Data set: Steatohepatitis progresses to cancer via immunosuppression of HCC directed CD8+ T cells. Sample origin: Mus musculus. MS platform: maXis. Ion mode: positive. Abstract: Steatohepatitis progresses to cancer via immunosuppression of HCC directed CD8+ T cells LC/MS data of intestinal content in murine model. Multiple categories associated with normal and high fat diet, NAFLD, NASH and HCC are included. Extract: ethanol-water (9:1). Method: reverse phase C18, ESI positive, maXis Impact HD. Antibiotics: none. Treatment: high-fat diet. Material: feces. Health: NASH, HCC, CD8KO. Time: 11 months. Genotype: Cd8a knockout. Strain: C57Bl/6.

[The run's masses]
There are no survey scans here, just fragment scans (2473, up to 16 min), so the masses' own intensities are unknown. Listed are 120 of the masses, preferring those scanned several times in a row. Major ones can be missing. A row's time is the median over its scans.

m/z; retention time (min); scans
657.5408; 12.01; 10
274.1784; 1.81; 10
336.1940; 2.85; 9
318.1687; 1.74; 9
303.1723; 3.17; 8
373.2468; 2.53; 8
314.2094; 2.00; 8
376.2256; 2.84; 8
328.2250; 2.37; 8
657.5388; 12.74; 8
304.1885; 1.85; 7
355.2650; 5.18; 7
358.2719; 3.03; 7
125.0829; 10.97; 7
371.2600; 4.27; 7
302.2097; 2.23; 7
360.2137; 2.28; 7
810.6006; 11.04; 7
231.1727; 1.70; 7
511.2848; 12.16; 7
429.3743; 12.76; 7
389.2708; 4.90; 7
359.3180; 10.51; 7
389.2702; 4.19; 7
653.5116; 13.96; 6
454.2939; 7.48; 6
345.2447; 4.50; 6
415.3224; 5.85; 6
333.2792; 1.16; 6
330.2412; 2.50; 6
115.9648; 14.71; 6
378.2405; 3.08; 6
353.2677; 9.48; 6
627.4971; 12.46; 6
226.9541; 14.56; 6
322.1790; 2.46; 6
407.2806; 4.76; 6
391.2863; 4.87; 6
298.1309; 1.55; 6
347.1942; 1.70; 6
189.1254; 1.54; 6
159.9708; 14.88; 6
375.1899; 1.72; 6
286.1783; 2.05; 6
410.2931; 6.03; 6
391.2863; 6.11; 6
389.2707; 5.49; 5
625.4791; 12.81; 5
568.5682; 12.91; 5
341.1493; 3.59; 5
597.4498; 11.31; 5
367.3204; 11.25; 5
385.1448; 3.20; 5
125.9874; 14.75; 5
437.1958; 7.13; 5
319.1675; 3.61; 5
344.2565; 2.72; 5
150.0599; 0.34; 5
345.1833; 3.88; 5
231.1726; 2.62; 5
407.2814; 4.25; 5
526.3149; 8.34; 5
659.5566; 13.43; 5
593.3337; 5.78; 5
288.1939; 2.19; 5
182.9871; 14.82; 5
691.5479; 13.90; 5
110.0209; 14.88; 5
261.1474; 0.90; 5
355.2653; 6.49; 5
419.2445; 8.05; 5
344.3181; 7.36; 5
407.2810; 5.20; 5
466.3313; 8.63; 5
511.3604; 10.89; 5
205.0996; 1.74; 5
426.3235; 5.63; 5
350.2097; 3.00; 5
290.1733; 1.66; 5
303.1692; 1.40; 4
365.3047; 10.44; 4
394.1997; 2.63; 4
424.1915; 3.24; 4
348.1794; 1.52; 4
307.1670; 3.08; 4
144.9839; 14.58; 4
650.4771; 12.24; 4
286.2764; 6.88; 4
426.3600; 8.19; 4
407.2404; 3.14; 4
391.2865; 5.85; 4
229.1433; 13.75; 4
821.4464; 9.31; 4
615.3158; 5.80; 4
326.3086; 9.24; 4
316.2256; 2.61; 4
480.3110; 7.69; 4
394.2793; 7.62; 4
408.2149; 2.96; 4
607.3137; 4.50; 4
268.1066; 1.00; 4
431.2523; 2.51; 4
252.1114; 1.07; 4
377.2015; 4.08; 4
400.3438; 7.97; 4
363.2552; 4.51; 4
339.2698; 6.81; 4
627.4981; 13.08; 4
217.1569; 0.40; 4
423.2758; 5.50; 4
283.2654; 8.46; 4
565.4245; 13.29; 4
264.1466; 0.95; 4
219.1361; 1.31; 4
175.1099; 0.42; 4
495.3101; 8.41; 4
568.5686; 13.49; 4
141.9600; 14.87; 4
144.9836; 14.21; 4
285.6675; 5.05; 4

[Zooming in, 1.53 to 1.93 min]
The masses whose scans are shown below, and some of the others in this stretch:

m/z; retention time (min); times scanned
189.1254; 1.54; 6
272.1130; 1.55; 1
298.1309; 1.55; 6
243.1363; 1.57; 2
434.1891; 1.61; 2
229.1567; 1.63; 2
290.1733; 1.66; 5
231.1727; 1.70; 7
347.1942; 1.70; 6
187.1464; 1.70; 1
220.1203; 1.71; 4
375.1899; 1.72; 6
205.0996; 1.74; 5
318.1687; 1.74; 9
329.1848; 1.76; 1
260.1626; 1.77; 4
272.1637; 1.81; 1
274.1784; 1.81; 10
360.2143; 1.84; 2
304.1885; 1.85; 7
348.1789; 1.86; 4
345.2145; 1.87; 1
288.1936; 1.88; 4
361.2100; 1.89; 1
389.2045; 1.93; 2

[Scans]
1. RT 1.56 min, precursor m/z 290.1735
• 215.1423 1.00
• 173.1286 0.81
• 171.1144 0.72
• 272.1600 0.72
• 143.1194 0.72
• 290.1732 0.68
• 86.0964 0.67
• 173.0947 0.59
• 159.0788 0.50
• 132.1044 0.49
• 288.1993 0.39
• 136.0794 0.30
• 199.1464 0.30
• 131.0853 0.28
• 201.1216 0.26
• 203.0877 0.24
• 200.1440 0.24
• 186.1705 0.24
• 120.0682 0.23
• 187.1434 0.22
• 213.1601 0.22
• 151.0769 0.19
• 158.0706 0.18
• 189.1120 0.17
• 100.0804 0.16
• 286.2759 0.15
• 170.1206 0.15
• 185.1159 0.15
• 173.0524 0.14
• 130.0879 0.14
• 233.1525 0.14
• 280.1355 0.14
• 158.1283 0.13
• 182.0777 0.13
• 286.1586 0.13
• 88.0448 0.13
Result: C12H24N3O5+; most likely C12H23N3O5 as [M+H]+. No structure assigned. This scan alone may not settle the call. Estimated probability 0.92.
Fragment ions:
- 86.0964: C5H12N+
- 130.0879: C6H12NO2+
- 131.0853: C10H11+
- 143.1194: C7H15N2O+
- 151.0769: C9H11O2+
- 158.0706: C9H8N3+
- 158.1283: C7H16N3O+
- 171.1144: C8H15N2O2+
- 173.1286: C8H17N2O2+
- 182.0777: C4H12N3O5+
- 187.1434: C9H19N2O2+
- 189.1120: C9H17O4+
- 201.1216: C9H17N2O3+ loss of C3H7NO2
- 213.1601: C11H21N2O2+ loss of CH3NO3
- 272.1600: C12H22N3O4+ loss of H2O
- 290.1732: C12H24N3O5+ precursor

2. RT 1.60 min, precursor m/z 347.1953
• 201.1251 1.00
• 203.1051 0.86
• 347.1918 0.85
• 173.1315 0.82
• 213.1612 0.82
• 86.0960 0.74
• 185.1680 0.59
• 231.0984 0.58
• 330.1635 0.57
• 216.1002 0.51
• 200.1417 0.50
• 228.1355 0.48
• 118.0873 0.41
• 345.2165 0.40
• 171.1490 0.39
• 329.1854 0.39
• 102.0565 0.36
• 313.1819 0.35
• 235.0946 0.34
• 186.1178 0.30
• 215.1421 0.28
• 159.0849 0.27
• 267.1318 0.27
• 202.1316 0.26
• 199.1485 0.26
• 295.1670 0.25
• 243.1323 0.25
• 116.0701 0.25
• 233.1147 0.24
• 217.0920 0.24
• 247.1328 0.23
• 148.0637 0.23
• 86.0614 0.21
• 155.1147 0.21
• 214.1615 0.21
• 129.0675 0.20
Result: C14H27N4O6+; most likely C14H26N4O6 as [M+H]+. No structure assigned. This scan alone may not settle the call. Estimated probability 0.82.
Fragment ions:
- 86.0614: C4H8NO+
- 86.0960: C5H12N+
- 102.0565: C4H8NO2+
- 116.0701: C5H10NO2+
- 118.0873: C5H12NO2+
- 129.0675: C5H9N2O2+
- 171.1490: C9H19N2O+
- 201.1251: C9H17N2O3+
- 213.1612: C11H21N2O2+
- 217.0920: C7H13N4O4+
- 228.1355: C10H18N3O3+
- 231.0984: C9H15N2O5+
- 233.1147: C9H17N2O5+
- 329.1854: C14H25N4O5+ loss of H2O
- 330.1635: C14H24N3O6+ loss of NH3
- 347.1918: C14H27N4O6+ precursor

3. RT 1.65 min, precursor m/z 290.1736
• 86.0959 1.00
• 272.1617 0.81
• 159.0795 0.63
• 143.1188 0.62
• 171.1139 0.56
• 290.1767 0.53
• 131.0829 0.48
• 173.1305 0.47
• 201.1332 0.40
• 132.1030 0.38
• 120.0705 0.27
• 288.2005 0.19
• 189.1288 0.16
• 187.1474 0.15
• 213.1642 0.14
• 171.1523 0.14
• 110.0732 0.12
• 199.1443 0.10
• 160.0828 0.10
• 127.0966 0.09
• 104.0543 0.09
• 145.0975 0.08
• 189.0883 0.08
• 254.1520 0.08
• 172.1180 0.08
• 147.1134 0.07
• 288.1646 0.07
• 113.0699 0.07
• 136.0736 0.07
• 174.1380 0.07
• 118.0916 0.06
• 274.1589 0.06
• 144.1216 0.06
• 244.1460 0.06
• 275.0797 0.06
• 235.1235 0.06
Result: Losses from the precursor: H2O to 272.1617. Candidate ion formulas, none certain: C17H24NO3+ 0.91. If right, neutral C17H23NO3, [M+H]+. Assuming C17H24NO3+: fragment formulas: 272.1617 C17H22NO2+, 254.1520 C17H20NO+, 213.1642 C16H21+, 189.1288 C13H17O+, 187.1474 C14H19+, 159.0795 C11H11O+, 132.1030 C6H14NO2+, 86.0959 C5H12N+. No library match.

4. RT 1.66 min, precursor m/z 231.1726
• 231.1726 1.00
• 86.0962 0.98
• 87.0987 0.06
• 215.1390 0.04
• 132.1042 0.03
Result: Tentatively H-Ile-Val-OH, CCC(C)C(N)C(=O)NC(C(=O)O)C(C)C or a related isomer (C11H22N2O3, [M+H]+). Estimated probability 0.50. Likely class: Carboxylic acids and derivatives.
Fragment ions:
- 86.0962: C5H12N+
- 215.1390: C10H19N2O3+ loss of CH4
- 231.1726: C11H23N2O3+ precursor

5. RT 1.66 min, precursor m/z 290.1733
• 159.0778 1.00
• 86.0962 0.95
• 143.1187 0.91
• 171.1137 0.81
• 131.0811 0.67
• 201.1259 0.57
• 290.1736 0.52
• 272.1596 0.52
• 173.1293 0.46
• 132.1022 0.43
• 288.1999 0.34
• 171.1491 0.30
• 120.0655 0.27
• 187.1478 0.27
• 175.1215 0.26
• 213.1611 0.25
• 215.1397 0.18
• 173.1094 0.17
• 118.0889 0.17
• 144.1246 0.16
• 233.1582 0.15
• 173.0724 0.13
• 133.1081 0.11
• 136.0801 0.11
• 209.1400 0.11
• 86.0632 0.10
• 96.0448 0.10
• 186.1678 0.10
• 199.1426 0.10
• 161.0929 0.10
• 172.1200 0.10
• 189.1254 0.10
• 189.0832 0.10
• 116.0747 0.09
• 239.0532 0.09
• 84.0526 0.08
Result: C12H24N3O5+; most likely C12H23N3O5 as [M+H]+. No structure assigned. This scan alone may not settle the call. Estimated probability 0.73.
Fragment ions:
- 86.0962: C5H12N+
- 96.0448: C5H6NO+
- 120.0655: C4H10NO3+
- 131.0811: C5H11N2O2+
- 132.1022: C6H14NO2+
- 143.1187: C7H15N2O+
- 159.0778: C6H11N2O3+
- 161.0929: C6H13N2O3+
- 171.1137: C8H15N2O2+
- 171.1491: C9H19N2O+
- 173.0724: C10H9N2O+
- 173.1293: C8H17N2O2+
- 175.1215: C11H15N2+
- 199.1426: C10H19N2O2+ loss of C2H5NO3
- 209.1400: C9H21O5+ loss of C3H3N3
- 213.1611: C11H21N2O2+ loss of CH3NO3
- 215.1397: C10H19N2O3+ loss of C2H5NO2
- 272.1596: C12H22N3O4+ loss of H2O
- 290.1736: C12H24N3O5+ precursor
Possible structures for C12H23N3O5 [M+H]+ (probability):
- Ser-Ala-Leu, CC(C)CC(NC(=O)C(C)NC(=O)C(N)CO)C(=O)O (0.04)
- Gly-Thr-Leu, CC(C)CC(NC(=O)C(NC(=O)CN)C(C)O)C(=O)O (0.04)
- Ala-Ser-Ile, CCC(C)C(NC(=O)C(CO)NC(=O)C(C)N)C(=O)O (0.03)
- other (0.89)

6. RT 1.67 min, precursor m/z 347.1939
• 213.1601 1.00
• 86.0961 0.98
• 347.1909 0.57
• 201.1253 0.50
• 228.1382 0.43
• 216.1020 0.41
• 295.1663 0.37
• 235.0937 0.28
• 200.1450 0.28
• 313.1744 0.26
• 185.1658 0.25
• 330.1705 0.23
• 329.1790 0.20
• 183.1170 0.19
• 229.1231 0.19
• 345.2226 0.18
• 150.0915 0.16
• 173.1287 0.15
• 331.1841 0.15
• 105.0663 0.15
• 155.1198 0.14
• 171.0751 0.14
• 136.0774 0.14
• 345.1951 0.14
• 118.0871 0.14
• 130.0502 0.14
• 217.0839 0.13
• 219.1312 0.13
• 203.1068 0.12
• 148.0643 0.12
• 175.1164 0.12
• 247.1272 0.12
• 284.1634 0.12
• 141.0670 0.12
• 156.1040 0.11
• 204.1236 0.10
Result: C14H27N4O6+; most likely C14H26N4O6 as [M+H]+. No structure assigned. This scan alone may not settle the call. Estimated probability 0.90.
Fragment ions:
- 86.0961: C5H12N+
- 105.0663: C3H9N2O2+
- 118.0871: C5H12NO2+
- 130.0502: C5H8NO3+
- 136.0774: C8H10NO+
- 141.0670: C6H9N2O2+
- 150.0915: C9H12NO+
- 171.0751: C7H11N2O3+
- 173.1287: C8H17N2O2+
- 185.1658: C10H21N2O+
- 204.1236: C9H18NO4+
- 213.1601: C11H21N2O2+
- 216.1020: C13H14NO2+
- 235.0937: C8H15N2O6+
- 247.1272: C10H19N2O5+
- 284.1634: C13H22N3O4+ loss of CH5NO2
- 329.1790: C14H25N4O5+ loss of H2O
- 347.1909: C14H27N4O6+ precursor

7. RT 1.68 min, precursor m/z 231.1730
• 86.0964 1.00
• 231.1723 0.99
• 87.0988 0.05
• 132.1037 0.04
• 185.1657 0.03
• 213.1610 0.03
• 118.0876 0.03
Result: Tentatively H-Ile-Val-OH, CCC(C)C(N)C(=O)NC(C(=O)O)C(C)C or a related isomer (C11H22N2O3, [M+H]+). Estimated probability 0.51.
Fragment ions:
- 86.0964: C5H12N+
- 231.1723: C11H23N2O3+ precursor

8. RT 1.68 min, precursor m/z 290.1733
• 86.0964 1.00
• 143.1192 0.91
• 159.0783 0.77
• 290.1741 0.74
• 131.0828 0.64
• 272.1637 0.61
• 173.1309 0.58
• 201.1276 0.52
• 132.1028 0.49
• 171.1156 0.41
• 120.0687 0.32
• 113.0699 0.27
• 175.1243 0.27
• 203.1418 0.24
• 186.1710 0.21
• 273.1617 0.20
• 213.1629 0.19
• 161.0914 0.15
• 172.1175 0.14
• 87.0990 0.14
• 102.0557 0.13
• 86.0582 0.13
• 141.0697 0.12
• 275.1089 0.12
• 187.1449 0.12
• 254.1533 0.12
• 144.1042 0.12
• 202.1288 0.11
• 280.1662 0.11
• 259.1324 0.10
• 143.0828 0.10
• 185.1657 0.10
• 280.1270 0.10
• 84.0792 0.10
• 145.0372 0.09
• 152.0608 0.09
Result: C12H24N3O5+; most likely C12H23N3O5 as [M+H]+. No structure assigned. Estimated probability 0.96.
Fragment ions:
- 84.0792: C5H10N+
- 86.0582: C4H8NO+
- 86.0964: C5H12N+
- 102.0557: C4H8NO2+
- 113.0699: C5H9N2O+
- 131.0828: C5H11N2O2+
- 132.1028: C6H14NO2+
- 141.0697: C11H9+
- 143.0828: C6H11N2O2+
- 143.1192: C7H15N2O+
- 161.0914: C6H13N2O3+
- 175.1243: C11H15N2+
- 185.1657: C10H21N2O+
- 187.1449: C9H19N2O2+
- 290.1741: C12H24N3O5+ precursor

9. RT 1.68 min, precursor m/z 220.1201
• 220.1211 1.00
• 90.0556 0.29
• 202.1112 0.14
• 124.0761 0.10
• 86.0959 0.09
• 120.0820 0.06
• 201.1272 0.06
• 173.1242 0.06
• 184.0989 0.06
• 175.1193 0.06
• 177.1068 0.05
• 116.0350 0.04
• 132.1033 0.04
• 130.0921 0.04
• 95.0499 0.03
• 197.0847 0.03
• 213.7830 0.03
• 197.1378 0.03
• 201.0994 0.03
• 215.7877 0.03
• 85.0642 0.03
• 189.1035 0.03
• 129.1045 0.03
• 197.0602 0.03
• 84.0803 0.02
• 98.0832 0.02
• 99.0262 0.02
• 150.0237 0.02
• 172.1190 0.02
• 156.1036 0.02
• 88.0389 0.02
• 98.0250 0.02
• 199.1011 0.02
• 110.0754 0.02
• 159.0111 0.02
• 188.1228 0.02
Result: Losses from the precursor: H2O to 202.1112, 2 H2O to 184.0989. Fragments with one fitting formula: 132.1033 C6H14NO2+, 90.0556 C3H8NO2+, 86.0959 C5H12N+, 84.0803 C5H10N+. Commonly read as 86.0959 (leucine or isoleucine immonium), though other structures fit. No formula scored well. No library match.

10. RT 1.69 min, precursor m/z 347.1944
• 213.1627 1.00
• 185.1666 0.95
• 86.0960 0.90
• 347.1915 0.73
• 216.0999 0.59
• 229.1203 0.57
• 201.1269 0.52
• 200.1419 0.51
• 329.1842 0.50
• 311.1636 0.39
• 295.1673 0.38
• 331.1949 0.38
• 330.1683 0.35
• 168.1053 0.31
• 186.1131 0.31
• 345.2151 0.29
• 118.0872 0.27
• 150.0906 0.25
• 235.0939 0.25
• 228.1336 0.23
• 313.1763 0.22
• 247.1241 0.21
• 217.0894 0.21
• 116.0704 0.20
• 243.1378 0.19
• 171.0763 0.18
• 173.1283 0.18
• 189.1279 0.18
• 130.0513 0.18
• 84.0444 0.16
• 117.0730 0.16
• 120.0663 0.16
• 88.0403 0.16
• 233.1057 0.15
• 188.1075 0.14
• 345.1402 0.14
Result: C14H27N4O6+; most likely C14H26N4O6 as [M+H]+. No structure assigned. Estimated probability 0.90. Likely class: Polypeptides. This scan alone may not settle the call.
Fragment ions:
- 84.0444: C4H6NO+
- 86.0960: C5H12N+
- 88.0403: C3H6NO2+
- 116.0704: C5H10NO2+
- 118.0872: C5H12NO2+
- 120.0663: C4H10NO3+
- 130.0513: C5H8NO3+
- 150.0906: C9H12NO+
- 171.0763: C7H11N2O3+
- 173.1283: C8H17N2O2+
- 185.1666: C10H21N2O+
- 186.1131: C9H16NO3+
- 188.1075: C12H14NO+
- 228.1336: C10H18N3O3+
- 329.1842: C14H25N4O5+ loss of H2O
- 330.1683: C14H24N3O6+ loss of NH3
- 347.1915: C14H27N4O6+ precursor

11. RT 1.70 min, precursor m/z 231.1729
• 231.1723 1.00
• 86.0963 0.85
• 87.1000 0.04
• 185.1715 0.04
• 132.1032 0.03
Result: C11H23N2O3+; most likely C11H22N2O3 as [M+H]+. No structure assigned. Estimated probability 0.97.
Fragment ions:
- 86.0963: C5H12N+
- 231.1723: C11H23N2O3+ precursor
Possible structures for C11H22N2O3 [M+H]+ (probability):
- CCCCNCC(=O)NC(C(=O)O)C(C)C (0.06)
- Leucylvaline, CC(C)CC(N)C(=O)NC(C(=O)O)C(C)C (0.04)
- other (0.90)

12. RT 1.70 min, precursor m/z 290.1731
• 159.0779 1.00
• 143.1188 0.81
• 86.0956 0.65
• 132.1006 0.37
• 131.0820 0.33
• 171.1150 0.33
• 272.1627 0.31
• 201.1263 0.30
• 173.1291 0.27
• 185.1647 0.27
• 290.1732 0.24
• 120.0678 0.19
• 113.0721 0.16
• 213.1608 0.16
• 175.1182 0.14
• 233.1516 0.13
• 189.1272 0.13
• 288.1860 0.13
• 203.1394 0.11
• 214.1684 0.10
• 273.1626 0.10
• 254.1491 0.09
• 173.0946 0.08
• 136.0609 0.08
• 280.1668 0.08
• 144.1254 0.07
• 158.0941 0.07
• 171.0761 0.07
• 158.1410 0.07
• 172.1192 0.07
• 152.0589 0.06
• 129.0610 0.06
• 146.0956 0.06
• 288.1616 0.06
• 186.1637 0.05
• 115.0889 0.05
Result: C12H24N3O5+; most likely C12H23N3O5 as [M+H]+. No structure assigned. Estimated probability 0.95.
Fragment ions:
- 86.0956: C5H12N+
- 113.0721: C5H9N2O+
- 131.0820: C5H11N2O2+
- 132.1006: C6H14NO2+
- 136.0609: C4H10NO4+
- 143.1188: C7H15N2O+
- 146.0956: C10H12N+
- 159.0779: C6H11N2O3+
- 171.0761: C7H11N2O3+
- 173.1291: C8H17N2O2+
- 185.1647: C10H21N2O+
- 203.1394: C9H19N2O3+ loss of C3H5NO2
- 213.1608: C11H21N2O2+ loss of CH3NO3
- 233.1516: C10H21N2O4+ loss of C2H3NO
- 254.1491: C12H20N3O3+ loss of 2 H2O
- 272.1627: C12H22N3O4+ loss of H2O
- 290.1732: C12H24N3O5+ precursor

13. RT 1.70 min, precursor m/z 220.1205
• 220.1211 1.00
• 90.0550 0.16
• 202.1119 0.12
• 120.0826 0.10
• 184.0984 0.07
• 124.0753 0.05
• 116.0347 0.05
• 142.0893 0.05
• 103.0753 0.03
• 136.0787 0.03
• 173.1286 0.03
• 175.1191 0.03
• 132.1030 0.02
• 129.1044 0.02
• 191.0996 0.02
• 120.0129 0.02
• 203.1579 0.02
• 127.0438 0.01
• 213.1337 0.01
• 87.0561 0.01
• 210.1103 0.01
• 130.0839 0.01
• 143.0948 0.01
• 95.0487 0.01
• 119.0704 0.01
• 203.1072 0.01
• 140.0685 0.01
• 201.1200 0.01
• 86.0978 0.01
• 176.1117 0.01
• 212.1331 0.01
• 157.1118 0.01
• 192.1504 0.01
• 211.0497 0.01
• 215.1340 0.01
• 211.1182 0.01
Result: Losses from the precursor: 2 H2O to 184.0984. Fragments with one fitting formula: 87.0561 C3H7N2O+, 86.0978 C5H12N+. No formula scored well. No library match.

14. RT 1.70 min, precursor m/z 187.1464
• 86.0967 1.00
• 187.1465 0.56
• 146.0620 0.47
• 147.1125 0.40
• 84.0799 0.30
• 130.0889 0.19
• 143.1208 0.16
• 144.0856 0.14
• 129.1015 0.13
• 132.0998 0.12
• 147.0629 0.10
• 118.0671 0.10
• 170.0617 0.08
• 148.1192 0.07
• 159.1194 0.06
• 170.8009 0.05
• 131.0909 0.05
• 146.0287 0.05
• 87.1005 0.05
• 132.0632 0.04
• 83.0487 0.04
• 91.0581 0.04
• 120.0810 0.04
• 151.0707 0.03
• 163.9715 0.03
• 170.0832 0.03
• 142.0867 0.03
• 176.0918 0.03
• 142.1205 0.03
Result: Fragments with one fitting formula: 86.0967 C5H12N+. Commonly read as 86.0967 (leucine or isoleucine immonium), though other structures fit. No formula scored well. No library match.

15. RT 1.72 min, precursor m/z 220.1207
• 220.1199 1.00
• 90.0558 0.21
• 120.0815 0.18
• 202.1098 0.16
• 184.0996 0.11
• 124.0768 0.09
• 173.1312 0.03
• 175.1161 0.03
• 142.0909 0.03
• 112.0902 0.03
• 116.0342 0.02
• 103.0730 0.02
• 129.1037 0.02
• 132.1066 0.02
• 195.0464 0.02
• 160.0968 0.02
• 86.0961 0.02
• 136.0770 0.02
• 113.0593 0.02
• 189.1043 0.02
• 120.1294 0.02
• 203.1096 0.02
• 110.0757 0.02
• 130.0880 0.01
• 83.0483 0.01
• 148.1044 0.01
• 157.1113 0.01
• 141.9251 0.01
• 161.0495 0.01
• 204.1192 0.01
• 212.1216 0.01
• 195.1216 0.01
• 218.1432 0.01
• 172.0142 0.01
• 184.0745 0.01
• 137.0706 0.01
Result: Losses from the precursor: H2O to 202.1098, 2 H2O to 184.0996. Fragments with one fitting formula: 130.0880 C6H12NO2+, 129.1037 C6H13N2O+, 90.0558 C3H8NO2+, 86.0961 C5H12N+. No formula scored well. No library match.

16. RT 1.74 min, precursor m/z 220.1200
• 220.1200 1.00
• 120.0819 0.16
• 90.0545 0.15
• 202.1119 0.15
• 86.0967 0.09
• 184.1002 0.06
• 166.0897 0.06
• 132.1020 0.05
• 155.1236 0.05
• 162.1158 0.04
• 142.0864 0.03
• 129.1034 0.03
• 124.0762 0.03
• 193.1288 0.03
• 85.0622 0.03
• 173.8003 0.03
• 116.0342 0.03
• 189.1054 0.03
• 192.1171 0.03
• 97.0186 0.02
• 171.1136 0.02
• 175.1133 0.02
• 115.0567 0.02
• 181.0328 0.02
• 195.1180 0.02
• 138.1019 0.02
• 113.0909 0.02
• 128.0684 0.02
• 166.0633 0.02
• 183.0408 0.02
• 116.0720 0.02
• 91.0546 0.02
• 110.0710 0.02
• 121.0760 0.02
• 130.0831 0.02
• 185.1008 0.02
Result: Tentative composition C9H18NO5+.

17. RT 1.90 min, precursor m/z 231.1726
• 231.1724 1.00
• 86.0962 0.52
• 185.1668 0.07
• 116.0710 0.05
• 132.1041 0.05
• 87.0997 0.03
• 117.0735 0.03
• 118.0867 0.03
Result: Ion formula C11H23N2O3+; adduct and structure open. Estimated probability 1.00. Likely class: Carboxylic acids and derivatives.
Fragment ions:
- 86.0962: C5H12N+
- 116.0710: C5H10NO2+
- 118.0867: C5H12NO2+
- 185.1668: C10H21N2O+ loss of CH2O2
- 231.1724: C11H23N2O3+ precursor

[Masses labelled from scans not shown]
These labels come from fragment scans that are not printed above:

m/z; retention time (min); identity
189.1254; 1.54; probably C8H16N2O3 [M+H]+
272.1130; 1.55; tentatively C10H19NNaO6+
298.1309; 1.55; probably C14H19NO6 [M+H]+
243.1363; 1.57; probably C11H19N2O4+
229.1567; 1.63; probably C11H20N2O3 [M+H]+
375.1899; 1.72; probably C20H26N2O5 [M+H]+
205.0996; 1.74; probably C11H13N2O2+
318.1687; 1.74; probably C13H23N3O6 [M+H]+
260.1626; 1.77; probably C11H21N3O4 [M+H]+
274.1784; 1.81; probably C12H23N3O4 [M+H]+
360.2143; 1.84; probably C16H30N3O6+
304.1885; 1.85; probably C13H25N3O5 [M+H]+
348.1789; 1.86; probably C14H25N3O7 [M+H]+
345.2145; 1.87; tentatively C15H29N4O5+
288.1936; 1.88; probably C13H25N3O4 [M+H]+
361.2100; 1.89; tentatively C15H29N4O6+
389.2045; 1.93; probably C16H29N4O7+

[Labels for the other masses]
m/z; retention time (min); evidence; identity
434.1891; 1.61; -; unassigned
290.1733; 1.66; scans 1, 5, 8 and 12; probably C12H23N3O5 [M+H]+
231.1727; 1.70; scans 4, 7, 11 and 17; tentatively H-Ile-Val-OH or an isomer, C11H22N2O3 [M+H]+
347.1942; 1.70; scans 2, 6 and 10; probably C14H26N4O6 [M+H]+
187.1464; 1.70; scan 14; unassigned
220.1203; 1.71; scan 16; tentatively C9H18NO5+
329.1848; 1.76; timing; probably [M+H-H2O]+ of the molecule that gives 347.1942 (C14H26N4O6)
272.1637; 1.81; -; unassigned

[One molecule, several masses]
- At 1.70 min, 2 masses probably come from one molecule, C14H26N4O6: 347.1942 [M+H]+ and 329.1848 [M+H-H2O]+.